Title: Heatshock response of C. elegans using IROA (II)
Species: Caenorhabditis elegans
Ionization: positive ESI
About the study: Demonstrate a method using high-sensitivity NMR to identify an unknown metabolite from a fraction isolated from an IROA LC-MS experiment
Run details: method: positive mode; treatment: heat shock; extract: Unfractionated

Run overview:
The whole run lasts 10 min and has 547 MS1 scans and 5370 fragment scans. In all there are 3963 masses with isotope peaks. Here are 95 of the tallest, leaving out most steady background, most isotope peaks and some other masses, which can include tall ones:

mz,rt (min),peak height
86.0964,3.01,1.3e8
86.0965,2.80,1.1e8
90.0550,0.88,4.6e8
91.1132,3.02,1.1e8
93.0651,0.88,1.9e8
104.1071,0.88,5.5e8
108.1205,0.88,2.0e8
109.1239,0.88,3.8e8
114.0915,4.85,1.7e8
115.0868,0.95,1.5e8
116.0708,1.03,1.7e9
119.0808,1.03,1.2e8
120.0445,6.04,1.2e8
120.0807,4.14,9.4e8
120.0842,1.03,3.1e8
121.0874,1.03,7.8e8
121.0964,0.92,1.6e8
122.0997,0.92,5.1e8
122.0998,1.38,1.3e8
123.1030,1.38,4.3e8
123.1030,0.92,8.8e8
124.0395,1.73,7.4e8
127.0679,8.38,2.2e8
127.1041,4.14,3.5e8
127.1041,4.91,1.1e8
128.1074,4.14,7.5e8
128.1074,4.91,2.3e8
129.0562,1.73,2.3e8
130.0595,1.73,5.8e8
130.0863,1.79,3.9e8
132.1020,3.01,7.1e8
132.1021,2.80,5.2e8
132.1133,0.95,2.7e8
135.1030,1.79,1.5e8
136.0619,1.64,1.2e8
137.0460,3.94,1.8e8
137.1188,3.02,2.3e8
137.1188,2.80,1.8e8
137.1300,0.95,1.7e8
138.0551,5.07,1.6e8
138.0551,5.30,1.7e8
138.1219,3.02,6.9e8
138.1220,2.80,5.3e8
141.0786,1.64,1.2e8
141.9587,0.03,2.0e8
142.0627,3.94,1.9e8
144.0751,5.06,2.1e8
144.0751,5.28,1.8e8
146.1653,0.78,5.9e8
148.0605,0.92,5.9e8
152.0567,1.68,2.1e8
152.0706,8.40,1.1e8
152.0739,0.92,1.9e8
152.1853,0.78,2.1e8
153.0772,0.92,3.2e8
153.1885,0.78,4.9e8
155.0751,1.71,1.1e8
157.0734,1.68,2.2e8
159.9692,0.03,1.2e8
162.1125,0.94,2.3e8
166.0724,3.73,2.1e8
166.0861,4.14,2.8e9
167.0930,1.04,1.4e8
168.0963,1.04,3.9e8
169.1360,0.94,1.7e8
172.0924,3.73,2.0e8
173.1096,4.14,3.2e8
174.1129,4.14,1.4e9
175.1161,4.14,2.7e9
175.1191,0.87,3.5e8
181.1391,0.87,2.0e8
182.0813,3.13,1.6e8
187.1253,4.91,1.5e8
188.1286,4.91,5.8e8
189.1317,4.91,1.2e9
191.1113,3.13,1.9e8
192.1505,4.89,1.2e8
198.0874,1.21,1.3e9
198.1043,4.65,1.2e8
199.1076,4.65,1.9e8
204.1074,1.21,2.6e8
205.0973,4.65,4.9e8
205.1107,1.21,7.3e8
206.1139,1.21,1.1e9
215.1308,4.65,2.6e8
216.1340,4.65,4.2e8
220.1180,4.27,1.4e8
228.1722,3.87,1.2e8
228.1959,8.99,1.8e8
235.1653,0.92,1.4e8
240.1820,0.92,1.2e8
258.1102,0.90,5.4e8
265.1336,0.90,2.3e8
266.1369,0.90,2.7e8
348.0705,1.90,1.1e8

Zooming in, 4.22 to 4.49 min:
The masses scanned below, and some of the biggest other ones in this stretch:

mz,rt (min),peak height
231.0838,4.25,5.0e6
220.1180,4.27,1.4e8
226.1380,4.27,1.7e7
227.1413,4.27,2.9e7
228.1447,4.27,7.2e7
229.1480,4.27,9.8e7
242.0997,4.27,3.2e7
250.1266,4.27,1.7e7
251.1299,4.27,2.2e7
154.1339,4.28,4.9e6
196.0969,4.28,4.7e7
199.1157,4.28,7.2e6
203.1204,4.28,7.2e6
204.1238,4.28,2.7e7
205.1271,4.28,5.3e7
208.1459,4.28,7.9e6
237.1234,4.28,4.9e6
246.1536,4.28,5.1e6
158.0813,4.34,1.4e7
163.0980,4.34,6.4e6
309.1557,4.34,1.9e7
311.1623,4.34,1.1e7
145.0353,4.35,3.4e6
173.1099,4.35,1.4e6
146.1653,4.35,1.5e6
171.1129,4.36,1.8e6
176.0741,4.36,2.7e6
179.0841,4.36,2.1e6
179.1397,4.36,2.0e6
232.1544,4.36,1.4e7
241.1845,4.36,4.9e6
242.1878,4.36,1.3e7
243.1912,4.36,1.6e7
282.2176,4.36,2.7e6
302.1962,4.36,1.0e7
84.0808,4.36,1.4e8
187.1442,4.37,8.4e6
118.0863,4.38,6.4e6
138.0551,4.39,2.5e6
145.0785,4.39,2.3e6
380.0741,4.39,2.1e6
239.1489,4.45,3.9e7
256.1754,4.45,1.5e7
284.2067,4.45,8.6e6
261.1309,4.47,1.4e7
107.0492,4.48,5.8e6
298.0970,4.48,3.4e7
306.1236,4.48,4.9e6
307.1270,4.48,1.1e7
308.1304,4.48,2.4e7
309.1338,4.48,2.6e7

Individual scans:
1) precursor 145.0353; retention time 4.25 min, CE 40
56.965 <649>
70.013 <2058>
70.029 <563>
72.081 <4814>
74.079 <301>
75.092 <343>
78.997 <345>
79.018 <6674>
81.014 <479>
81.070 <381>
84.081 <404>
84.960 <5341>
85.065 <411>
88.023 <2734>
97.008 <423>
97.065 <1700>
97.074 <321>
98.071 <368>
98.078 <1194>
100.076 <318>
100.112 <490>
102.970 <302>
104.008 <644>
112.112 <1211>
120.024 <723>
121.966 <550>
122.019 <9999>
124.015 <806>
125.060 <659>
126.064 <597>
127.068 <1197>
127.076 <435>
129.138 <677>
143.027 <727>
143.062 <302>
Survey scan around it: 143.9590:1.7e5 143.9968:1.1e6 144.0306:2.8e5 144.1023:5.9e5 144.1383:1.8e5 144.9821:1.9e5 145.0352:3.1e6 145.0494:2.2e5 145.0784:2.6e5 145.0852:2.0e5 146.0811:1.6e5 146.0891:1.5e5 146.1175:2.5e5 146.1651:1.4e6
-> Fragments with one fitting formula: 79.018 C5H3O+, 70.029 C3H4NO+. Formula: undetermined. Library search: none.

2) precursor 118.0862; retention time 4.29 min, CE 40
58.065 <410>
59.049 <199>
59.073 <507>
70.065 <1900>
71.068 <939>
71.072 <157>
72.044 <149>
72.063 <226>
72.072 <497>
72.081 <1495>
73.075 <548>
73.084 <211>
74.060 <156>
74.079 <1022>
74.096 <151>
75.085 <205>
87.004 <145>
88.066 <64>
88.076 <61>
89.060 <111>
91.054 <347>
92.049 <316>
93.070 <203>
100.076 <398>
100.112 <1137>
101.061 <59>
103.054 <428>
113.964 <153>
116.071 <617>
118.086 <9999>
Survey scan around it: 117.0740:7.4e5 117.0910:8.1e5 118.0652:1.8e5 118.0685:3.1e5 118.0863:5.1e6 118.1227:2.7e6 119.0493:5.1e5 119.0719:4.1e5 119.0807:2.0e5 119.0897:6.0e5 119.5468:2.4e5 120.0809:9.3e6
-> Ion formula C5H12NO2+; adduct and structure open.

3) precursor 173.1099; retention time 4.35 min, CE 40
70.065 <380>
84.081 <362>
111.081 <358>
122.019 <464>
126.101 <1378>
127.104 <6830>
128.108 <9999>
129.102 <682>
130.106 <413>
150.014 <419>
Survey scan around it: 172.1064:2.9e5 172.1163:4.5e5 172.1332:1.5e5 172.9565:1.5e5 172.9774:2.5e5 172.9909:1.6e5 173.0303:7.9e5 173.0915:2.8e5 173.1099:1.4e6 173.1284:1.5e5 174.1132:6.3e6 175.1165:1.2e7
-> Neutral losses: CH2O2 to 127.104. Formula: undetermined. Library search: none. The spectrum may be mixed.

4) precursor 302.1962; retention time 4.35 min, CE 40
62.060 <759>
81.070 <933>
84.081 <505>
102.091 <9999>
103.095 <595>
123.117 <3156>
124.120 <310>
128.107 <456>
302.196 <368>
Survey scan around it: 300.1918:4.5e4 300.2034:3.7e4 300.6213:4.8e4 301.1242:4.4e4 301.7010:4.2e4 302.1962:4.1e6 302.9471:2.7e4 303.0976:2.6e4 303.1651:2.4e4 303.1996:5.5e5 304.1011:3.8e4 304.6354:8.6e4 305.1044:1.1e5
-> Tentatively CC1(C)CC(OC(=O)CCC(=O)O)CC(C)(C)N1CCO (C15H27NO5, [M+H]+). Confidence 0.65.
Annotated peaks: 302.196: C15H28NO5+ precursor | 128.107: C7H14NO+ | 123.117: C9H15+ | 102.091: C5H12NO+ | 84.081: C5H10N+ | 81.070: C6H9+ | 62.060: C2H8NO+
Structure candidates for C15H27NO5 [M+H]+, most likely first: 65% CC1(C)CC(OC(=O)CCC(=O)O)CC(C)(C)N1CCO | 5% CC1(C)CC(O)CC(C)(C)N1CCOC(=O)CCC(=O)O | 4% CCON1C(C)(C)CC(OC(=O)CCC(=O)O)CC1(C)C | 3% CC(O)N1C(C)(C)CC(OC(=O)CCC(=O)O)CC1(C)C | 23% not listed

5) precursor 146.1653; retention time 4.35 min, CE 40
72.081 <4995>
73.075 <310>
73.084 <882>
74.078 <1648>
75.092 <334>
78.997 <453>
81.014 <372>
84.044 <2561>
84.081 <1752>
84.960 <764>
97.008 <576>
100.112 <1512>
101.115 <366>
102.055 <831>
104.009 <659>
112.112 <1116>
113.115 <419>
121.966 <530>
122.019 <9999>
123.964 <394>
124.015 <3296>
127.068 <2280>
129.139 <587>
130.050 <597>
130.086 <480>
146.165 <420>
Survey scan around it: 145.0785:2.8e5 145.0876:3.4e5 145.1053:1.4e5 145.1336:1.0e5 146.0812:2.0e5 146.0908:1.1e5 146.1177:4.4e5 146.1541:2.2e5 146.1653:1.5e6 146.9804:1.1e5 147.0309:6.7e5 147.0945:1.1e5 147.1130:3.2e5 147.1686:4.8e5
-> Fragments with one fitting formula: 129.139 C7H17N2+, 100.112 C6H14N+, 72.081 C4H10N+. Formula: undetermined. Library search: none.

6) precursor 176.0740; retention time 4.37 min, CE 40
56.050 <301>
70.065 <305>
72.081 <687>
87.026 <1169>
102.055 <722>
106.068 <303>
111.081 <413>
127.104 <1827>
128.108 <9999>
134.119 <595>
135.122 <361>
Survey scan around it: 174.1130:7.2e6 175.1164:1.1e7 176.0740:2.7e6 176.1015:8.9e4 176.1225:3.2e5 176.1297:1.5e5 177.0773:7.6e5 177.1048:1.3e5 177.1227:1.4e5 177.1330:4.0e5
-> Fragments with one fitting formula: 128.108 C7H14NO+, 102.055 C4H8NO2+, 72.081 C4H10N+. Formula: undetermined. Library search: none.

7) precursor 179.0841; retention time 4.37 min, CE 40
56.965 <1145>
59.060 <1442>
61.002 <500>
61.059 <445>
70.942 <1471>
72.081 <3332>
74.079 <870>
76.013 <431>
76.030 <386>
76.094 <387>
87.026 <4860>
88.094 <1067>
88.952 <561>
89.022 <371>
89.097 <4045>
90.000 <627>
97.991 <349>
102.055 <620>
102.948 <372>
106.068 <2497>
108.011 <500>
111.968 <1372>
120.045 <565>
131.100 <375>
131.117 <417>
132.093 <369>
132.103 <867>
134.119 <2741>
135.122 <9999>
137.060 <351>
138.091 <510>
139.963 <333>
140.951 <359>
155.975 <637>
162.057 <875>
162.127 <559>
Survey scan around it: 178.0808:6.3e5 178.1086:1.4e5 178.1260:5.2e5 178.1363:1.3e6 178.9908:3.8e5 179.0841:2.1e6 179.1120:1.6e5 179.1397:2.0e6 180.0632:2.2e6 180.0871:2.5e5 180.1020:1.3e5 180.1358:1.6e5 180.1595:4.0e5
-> Fragments with one fitting formula: 102.055 C4H8NO2+, 72.081 C4H10N+. Formula: undetermined. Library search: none. The spectrum may be mixed.

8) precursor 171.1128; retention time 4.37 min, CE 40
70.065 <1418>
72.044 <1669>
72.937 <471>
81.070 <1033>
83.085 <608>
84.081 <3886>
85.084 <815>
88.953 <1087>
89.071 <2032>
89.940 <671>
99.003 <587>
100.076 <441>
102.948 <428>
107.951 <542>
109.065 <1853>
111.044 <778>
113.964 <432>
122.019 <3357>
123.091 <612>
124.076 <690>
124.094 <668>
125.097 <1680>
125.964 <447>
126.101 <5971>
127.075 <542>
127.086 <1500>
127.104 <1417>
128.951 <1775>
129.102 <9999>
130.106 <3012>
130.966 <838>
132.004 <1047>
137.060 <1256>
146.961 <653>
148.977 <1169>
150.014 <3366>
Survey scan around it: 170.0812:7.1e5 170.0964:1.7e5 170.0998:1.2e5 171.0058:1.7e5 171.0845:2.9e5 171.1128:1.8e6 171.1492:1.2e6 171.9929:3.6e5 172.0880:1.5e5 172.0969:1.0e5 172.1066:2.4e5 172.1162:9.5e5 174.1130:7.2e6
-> Neutral losses: C2H2O to 129.102. Fragments with one fitting formula: 129.102 C6H13N2O+, 127.086 C6H11N2O+, 127.075 C7H11O2+, 124.076 C7H10NO+, 111.044 C6H7O2+, 109.065 C7H9O+, 89.071 C3H9N2O+, 84.081 C5H10N+, 83.085 C6H11+, 81.070 C6H9+, 72.044 C3H6NO+, 70.065 C4H8N+. Formula: undetermined. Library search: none. The spectrum may be mixed.

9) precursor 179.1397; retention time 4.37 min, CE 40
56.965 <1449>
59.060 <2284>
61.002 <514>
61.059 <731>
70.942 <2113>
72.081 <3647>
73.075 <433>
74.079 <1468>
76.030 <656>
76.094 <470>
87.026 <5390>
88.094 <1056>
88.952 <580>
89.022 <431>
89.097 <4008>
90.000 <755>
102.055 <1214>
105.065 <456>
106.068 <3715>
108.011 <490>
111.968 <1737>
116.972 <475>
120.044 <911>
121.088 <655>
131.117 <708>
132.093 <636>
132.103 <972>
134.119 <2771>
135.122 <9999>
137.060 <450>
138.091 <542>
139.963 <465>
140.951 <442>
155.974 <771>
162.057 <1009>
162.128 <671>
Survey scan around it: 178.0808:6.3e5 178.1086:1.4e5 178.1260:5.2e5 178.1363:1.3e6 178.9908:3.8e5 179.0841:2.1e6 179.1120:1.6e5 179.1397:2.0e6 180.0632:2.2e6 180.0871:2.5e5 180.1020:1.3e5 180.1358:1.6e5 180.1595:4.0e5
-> Fragments with one fitting formula: 72.081 C4H10N+. Formula: undetermined. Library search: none. The spectrum may be mixed.

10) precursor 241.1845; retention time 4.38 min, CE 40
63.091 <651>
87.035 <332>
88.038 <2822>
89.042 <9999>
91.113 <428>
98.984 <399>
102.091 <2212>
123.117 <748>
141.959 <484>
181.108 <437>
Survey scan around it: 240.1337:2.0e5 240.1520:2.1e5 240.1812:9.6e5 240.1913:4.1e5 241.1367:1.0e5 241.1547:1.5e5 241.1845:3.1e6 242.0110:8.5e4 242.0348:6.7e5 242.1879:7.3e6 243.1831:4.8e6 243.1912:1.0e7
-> Formula: undetermined. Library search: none.

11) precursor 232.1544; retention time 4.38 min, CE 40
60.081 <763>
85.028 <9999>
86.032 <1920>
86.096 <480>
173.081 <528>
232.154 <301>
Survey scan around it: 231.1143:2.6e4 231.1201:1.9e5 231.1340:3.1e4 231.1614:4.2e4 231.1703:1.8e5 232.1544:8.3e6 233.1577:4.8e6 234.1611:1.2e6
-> C11H21NO4, seen as [M+H]+: CAR 4:0.
Annotated peaks: 232.154: C11H22NO4+ precursor | 173.081: C8H13O4+ (loss of C3H9N) | 85.028: C4H5O2+ | 60.081: C3H10N+

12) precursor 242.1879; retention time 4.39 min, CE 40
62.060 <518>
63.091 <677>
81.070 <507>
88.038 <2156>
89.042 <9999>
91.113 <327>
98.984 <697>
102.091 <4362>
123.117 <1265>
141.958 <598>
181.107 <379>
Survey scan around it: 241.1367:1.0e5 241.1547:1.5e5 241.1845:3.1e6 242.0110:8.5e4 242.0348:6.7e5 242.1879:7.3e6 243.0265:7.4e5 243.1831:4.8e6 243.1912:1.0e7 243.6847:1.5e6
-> Fragments with one fitting formula: 123.117 C9H15+, 102.091 C5H12NO+, 81.070 C6H9+, 62.060 C2H8NO+. Formula: undetermined. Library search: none.

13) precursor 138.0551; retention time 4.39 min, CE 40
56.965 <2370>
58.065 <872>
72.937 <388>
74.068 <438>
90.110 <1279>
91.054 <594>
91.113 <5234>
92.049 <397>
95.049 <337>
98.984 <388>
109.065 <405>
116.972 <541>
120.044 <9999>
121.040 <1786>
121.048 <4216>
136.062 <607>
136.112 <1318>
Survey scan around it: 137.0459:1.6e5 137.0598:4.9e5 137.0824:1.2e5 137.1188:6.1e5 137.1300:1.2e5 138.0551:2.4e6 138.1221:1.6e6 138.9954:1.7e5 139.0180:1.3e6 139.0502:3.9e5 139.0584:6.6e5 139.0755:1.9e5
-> Neutral losses: H2O to 120.044. Fragments with one fitting formula: 91.054 C7H7+, 58.065 C3H8N+. Formula: undetermined. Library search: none.

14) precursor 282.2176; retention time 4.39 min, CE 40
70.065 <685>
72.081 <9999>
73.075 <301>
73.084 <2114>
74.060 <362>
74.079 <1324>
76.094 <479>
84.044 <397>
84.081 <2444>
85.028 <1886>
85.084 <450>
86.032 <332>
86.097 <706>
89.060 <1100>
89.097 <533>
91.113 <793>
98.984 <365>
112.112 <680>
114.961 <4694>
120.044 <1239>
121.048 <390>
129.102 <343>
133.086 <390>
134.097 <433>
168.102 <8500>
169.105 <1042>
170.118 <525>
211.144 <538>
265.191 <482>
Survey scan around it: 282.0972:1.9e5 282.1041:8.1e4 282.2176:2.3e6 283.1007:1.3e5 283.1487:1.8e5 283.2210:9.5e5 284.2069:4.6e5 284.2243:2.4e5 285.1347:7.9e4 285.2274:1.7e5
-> Fragments with one fitting formula: 170.118 C9H16NO2+, 112.112 C7H14N+, 89.060 C4H9O2+, 86.097 C5H12N+, 85.028 C4H5O2+, 84.081 C5H10N+, 72.081 C4H10N+, 70.065 C4H8N+. Formula: undetermined. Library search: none.

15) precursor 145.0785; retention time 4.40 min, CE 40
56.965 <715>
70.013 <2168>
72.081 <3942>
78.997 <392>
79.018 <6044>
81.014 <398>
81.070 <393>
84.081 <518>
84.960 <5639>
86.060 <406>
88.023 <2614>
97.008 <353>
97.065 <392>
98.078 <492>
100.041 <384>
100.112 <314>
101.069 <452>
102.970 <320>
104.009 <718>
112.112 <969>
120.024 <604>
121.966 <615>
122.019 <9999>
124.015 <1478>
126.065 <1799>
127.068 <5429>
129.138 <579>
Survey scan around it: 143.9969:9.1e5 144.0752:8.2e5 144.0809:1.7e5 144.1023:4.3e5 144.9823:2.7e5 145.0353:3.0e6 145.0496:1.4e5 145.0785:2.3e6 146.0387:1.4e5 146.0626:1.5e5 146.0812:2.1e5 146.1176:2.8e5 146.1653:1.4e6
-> Neutral losses: H2O to 127.068. Fragments with one fitting formula: 84.081 C5H10N+, 72.081 C4H10N+. Formula: undetermined. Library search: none. The spectrum may be mixed.

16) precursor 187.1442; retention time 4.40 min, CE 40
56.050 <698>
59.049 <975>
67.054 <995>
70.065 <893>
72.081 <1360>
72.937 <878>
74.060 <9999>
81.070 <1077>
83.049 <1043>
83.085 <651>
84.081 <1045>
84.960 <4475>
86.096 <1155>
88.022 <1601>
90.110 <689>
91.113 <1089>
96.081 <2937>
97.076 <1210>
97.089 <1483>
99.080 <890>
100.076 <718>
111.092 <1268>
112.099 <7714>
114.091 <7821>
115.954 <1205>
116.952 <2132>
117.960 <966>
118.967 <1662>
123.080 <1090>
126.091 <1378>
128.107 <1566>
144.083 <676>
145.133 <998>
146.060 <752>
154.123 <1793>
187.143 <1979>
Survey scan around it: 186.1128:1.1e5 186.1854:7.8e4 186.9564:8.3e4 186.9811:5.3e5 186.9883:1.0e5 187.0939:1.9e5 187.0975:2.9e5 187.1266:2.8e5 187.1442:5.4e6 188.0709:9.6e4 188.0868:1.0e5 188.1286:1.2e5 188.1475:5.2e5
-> Likely formula C9H18N2O2 ([M+H]+, ion C9H19N2O2+). Confidence 0.83.
Annotated peaks: 187.143: C9H19N2O2+ precursor | 145.133: C7H17N2O+ (loss of C2H2O) | 128.107: C7H14NO+ (loss of C2H5NO) | 126.091: C7H12NO+ (loss of C2H7NO) | 123.080: C8H11O+ | 114.091: C6H12NO+ (loss of C3H7NO) | 111.092: C6H11N2+ (loss of C3H8O2) | 100.076: C5H10NO+ (loss of C4H9NO) | 99.080: C6H11O+ (loss of C3H8N2O) | 97.076: C5H9N2+ (loss of C4H10O2) | 96.081: C6H10N+ (loss of C3H9NO2) | 86.096: C5H12N+ | 84.081: C5H10N+ | 83.085: C6H11+ | 83.049: C5H7O+ | 81.070: C6H9+ | 74.060: C3H8NO+ | 72.081: C4H10N+ | 70.065: C4H8N+ | 67.054: C5H7+ | 59.049: C3H7O+ | 56.050: C3H6N+
Structure candidates for C9H18N2O2 [M+H]+, most likely first: 24% CC1(C)CC(=NO)CC(C)(C)N1O | 11% 5-ethyl-3-hydroxy-2,2,4,4-tetramethyl-1-oxidoimidazol-1-ium, CCC1=[N+]([O-])C(C)(C)N(O)C1(C)C | 7% 3-hydroxy-2,2,4,4,6-pentamethyl-1-oxido-5H-pyrimidin-1-ium, CC1=[N+]([O-])C(C)(C)N(O)C(C)(C)C1 | 5% CC1=[N+]([O-])C(C)C(C)N(O)C1(C)C | 53% not listed

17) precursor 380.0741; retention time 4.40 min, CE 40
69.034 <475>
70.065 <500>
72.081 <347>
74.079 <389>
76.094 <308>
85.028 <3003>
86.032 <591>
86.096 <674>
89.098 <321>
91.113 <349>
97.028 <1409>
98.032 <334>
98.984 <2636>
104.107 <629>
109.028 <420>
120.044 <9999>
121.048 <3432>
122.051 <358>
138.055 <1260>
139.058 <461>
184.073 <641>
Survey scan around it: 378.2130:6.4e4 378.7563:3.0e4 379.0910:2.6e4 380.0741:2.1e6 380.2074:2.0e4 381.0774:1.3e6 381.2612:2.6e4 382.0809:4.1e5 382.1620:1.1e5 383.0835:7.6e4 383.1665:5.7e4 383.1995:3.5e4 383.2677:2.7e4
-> Fragments with one fitting formula: 138.055 C7H8NO2+, 104.107 C5H14NO+, 97.028 C5H5O2+, 86.096 C5H12N+, 85.028 C4H5O2+. Formula: undetermined. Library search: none.

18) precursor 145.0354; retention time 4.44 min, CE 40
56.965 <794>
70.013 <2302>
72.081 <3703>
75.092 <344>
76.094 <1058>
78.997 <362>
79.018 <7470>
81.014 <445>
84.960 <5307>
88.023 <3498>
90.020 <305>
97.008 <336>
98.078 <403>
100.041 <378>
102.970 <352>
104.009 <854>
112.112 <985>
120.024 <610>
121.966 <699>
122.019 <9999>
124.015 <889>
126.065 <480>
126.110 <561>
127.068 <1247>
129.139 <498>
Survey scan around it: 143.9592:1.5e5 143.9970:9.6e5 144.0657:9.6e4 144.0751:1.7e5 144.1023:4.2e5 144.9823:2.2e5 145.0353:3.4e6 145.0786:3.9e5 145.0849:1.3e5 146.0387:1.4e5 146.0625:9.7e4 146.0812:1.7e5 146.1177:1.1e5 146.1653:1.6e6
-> Fragments with one fitting formula: 79.018 C5H3O+. Formula: undetermined. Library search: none.

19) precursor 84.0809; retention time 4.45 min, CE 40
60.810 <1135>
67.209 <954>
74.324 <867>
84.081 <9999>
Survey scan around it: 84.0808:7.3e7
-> Ion formula C5H10N+; adduct and structure open. Possibly formed in the source.

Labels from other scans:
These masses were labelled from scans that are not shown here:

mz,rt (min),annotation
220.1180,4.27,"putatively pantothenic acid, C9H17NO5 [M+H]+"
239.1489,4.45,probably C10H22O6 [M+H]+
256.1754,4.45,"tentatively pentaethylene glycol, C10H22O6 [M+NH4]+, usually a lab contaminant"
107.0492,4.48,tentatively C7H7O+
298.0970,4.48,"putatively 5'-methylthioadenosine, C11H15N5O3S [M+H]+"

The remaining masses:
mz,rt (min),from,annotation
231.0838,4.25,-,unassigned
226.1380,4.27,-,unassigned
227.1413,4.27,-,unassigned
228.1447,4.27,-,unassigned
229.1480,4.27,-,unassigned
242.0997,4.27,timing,probably [M+Na]+ of the molecule that gives 220.1180 (putatively pantothenic acid)
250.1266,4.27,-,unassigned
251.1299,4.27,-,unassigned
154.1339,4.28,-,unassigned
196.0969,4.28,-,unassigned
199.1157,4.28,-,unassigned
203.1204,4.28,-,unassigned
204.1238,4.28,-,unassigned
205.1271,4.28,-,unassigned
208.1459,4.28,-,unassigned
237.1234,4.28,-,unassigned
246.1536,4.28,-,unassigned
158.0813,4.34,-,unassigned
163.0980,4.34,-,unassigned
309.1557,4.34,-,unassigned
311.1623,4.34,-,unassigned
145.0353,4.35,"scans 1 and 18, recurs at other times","unassigned (perhaps background, or a peak's tail)"
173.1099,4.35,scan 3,unassigned
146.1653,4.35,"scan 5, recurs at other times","unassigned (perhaps background, or a peak's tail)"
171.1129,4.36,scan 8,unassigned
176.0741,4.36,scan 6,unassigned
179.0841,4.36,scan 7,unassigned
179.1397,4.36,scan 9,unassigned
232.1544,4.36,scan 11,"putatively CAR 4:0, C11H21NO4 [M+H]+"
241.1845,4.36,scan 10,unassigned
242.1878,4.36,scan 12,unassigned
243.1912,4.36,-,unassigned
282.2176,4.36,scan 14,unassigned
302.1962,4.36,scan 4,"tentatively CC1(C)CC(OC(=O)CCC(=O)O)CC(C)(C)N1CCO, C15H27NO5 [M+H]+, usually a lab contaminant"
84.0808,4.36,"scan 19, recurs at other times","probably C5H10N+ (perhaps background, or a peak's tail)"
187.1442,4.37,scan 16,probably C9H18N2O2 [M+H]+
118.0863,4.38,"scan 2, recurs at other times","probably C5H12NO2+ (perhaps background, or a peak's tail)"
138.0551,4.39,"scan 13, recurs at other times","unassigned (perhaps background, or a peak's tail)"
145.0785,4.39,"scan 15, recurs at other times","unassigned (perhaps background, or a peak's tail)"
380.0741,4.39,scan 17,unassigned
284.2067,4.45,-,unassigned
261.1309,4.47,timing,"probably [M+Na]+ of the molecule that gives 256.1754 (tentatively pentaethylene glycol), usually a lab contaminant"
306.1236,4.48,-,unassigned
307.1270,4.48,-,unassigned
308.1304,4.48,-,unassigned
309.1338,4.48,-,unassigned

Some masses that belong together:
- At 4.27 min, 2 masses probably come from one molecule, putatively pantothenic acid (C9H17NO5): 220.1180 [M+H]+ and 242.0997 [M+Na]+.
- At 4.45 min, 2 masses probably come from one molecule, tentatively pentaethylene glycol (C10H22O6), usually a lab contaminant: 256.1754 [M+NH4]+ and 261.1309 [M+Na]+.